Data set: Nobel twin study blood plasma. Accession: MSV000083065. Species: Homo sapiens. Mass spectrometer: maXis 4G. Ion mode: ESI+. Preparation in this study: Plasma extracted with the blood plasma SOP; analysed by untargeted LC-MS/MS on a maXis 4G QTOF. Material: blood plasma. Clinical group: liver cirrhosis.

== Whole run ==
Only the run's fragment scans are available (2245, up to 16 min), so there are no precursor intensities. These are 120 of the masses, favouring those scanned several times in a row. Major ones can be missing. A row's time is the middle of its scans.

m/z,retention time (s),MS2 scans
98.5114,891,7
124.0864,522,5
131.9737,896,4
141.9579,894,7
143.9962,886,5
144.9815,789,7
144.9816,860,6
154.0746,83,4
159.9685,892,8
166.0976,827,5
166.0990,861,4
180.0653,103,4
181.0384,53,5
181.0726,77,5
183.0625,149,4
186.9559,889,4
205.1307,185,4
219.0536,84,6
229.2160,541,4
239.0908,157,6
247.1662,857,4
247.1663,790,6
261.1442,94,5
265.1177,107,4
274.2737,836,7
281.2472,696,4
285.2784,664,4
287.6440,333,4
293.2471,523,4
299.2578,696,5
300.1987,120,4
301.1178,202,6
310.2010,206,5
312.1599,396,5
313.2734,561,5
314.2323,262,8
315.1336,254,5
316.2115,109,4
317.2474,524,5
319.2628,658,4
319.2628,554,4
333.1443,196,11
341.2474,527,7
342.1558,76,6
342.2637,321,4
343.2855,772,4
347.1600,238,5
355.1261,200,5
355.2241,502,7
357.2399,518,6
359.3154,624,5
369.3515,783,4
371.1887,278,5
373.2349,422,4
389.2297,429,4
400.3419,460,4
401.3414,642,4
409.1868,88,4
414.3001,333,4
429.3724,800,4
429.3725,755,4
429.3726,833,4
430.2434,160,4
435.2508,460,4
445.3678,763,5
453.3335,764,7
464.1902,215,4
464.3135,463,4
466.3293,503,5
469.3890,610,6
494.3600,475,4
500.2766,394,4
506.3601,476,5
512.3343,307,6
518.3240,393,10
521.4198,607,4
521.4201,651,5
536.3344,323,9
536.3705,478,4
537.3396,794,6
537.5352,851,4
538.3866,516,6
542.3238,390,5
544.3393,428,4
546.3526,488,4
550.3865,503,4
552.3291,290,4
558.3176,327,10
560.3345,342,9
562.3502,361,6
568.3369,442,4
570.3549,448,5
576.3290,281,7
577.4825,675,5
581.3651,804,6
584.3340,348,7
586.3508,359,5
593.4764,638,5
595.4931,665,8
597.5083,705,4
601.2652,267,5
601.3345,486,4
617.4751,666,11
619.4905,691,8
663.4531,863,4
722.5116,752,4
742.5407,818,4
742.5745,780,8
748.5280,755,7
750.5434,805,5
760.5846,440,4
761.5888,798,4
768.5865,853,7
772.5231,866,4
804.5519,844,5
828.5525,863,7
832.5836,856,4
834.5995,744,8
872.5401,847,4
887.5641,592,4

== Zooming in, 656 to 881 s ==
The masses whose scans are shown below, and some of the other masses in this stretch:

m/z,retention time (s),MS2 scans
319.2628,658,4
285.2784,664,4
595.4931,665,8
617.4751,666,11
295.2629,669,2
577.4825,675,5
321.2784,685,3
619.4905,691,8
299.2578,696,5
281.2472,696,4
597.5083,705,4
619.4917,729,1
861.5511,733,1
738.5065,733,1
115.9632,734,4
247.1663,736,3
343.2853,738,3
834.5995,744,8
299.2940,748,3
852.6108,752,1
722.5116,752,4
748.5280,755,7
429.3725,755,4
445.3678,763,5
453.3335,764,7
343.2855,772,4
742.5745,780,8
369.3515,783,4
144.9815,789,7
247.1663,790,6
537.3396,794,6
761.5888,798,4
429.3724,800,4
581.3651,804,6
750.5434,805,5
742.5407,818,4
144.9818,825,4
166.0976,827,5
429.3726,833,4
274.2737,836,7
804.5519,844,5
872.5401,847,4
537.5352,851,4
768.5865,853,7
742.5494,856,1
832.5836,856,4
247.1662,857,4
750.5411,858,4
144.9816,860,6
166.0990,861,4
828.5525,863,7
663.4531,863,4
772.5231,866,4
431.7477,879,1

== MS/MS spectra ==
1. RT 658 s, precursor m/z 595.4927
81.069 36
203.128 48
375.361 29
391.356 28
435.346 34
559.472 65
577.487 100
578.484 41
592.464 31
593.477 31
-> Best ion formula, uncertain: C36H67O6+. This scan alone may not settle the call.

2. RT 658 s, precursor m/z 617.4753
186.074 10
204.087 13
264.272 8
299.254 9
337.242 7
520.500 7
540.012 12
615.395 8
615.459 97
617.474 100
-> Best ion formula, uncertain: C36H66NaO6+. This scan alone may not settle the call.

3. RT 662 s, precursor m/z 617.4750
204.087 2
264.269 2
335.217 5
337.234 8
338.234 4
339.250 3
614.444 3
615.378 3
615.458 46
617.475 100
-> Best ion formula, uncertain: C36H66NaO6+. This scan alone may not settle the call.

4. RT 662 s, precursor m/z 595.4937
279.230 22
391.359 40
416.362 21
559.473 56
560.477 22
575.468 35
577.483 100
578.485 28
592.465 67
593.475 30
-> Ion formula C36H67O6+; adduct and structure open. This scan alone may not settle the call.

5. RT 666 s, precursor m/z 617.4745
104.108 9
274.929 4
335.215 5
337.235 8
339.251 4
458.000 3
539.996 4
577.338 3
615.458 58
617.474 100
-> Best ion formula, uncertain: C36H66NaO6+.

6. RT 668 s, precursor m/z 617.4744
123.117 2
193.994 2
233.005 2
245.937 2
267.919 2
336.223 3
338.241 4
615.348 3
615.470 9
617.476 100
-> Best ion formula, uncertain: C36H66NaO6+. This scan alone may not settle the call.

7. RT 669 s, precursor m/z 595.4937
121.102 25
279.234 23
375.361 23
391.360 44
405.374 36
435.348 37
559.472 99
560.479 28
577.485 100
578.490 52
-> Ion formula C36H67O6+; adduct and structure open.

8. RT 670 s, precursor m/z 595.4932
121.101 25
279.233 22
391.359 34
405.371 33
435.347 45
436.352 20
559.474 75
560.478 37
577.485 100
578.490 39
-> Ion formula C36H67O6+; adduct and structure open.

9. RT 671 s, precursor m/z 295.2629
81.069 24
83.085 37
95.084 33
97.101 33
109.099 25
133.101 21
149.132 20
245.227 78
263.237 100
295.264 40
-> Ion formula C19H35O2+; adduct and structure open.

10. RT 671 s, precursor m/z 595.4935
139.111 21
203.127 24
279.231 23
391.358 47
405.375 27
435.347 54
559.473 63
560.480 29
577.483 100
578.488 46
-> Best ion formula, uncertain: C36H67O6+.

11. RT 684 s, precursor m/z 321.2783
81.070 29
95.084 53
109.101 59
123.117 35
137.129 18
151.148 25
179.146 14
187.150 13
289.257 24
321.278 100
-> Ion formula C21H37O2+; adduct and structure open. (p = 1.00).
Peak formulas, by exact mass: 321.278 = C21H37O2+ precursor; 151.148 = C11H19+; 123.117 = C9H15+; 109.101 = C8H13+; 95.084 = C7H11+; 81.070 = C6H9+

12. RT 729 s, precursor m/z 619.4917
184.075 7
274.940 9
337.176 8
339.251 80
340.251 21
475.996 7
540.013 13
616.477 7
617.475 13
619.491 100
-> Best ion formula, uncertain: C36H68NaO6+. This scan alone may not settle the call. (p = 0.76)

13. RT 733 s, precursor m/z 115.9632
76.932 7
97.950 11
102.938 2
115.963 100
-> Reads as inorganic or metal-containing ion. This scan alone may not settle the call. (p = 0.77)

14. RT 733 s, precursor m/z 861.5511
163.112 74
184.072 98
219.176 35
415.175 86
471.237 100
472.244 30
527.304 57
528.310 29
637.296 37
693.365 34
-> Formula: undetermined. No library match.

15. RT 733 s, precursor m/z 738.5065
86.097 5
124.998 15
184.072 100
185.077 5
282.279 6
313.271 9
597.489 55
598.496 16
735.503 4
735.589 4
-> Ion formula C41H73NO8P+; adduct and structure open. This scan alone may not settle the call. (p = 0.98).
Peak formulas, by exact mass: 598.496 = C35H69NO4P+; 282.279 = C18H36NO+; 184.072 = C5H15NO4P+

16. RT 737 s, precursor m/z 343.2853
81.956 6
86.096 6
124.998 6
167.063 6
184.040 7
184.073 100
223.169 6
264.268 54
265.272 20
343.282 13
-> Fragments with one fitting formula: 86.096 C5H12N+. Candidate ion formulas, none certain: C21H35N4+, score 0.10. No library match.

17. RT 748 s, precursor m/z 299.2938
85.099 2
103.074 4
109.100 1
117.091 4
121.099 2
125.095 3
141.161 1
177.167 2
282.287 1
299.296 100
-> Fragments with one fitting formula: 117.091 C6H13O2+. Formula: undetermined. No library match.

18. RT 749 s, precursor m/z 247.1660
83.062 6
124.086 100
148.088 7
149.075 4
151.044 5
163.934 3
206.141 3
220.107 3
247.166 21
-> Ion formula C12H19N6+; adduct and structure open. This scan alone may not settle the call. (p = 0.97).
Peak formulas, by exact mass: 247.166 = C12H19N6+ precursor; 124.086 = C6H10N3+

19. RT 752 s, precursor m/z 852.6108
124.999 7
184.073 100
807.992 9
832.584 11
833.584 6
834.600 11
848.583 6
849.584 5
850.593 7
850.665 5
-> Likely formula C48H86NO9P ([M+H]+, ion C48H87NO9P+). (p = 0.81).
Peak formulas, by exact mass: 834.600 = C48H85NO8P+ (H2O lost); 184.073 = C5H15NO4P+; 124.999 = C2H6O4P+

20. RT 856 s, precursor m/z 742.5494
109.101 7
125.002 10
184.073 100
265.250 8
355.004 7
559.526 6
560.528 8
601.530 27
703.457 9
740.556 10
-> Precursor loses C2H8NO4P to 601.530. Fragments with one fitting formula: 109.101 C8H13+. Formula: undetermined. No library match.

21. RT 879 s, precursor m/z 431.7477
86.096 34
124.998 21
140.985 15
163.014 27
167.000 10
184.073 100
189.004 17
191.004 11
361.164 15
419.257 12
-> Fragments with one fitting formula: 86.096 C5H12N+. Formula: undetermined. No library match.

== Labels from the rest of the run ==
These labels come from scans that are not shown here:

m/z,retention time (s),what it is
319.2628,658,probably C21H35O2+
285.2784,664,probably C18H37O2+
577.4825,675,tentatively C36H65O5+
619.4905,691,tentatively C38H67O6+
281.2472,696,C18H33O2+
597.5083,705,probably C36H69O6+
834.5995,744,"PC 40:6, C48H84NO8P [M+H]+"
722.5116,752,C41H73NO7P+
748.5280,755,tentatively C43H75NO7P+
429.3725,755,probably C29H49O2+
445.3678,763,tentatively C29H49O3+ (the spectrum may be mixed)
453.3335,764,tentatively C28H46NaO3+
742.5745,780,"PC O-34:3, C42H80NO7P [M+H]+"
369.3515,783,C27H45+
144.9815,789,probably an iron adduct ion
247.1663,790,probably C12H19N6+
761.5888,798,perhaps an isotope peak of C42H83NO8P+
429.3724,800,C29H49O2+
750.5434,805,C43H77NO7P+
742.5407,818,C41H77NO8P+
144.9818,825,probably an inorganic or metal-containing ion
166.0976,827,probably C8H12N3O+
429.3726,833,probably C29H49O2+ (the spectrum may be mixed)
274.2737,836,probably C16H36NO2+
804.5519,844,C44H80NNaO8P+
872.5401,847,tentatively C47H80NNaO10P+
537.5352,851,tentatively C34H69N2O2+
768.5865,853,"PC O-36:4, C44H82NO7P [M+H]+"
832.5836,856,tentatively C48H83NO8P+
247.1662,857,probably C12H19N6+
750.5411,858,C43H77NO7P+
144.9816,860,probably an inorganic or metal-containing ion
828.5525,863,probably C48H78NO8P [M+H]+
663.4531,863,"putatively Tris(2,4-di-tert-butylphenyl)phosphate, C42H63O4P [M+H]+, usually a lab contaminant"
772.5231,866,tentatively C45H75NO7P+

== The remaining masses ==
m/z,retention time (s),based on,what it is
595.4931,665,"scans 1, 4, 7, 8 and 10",tentatively C36H67O6+
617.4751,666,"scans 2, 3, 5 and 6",tentatively C36H66NaO6+
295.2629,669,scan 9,probably C19H35O2+
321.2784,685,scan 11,C21H37O2+
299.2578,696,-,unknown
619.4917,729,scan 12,tentatively C36H68NaO6+
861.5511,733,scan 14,unknown
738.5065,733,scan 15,probably C41H73NO8P+
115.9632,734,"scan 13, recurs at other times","probably an inorganic or metal-containing ion (perhaps background, or a peak's tail)"
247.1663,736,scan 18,probably C12H19N6+
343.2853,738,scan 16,unknown
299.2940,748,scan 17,unknown
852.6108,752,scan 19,probably C48H86NO9P [M+H]+
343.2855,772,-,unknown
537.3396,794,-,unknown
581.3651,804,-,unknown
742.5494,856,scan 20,unknown
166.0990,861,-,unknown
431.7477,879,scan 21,unknown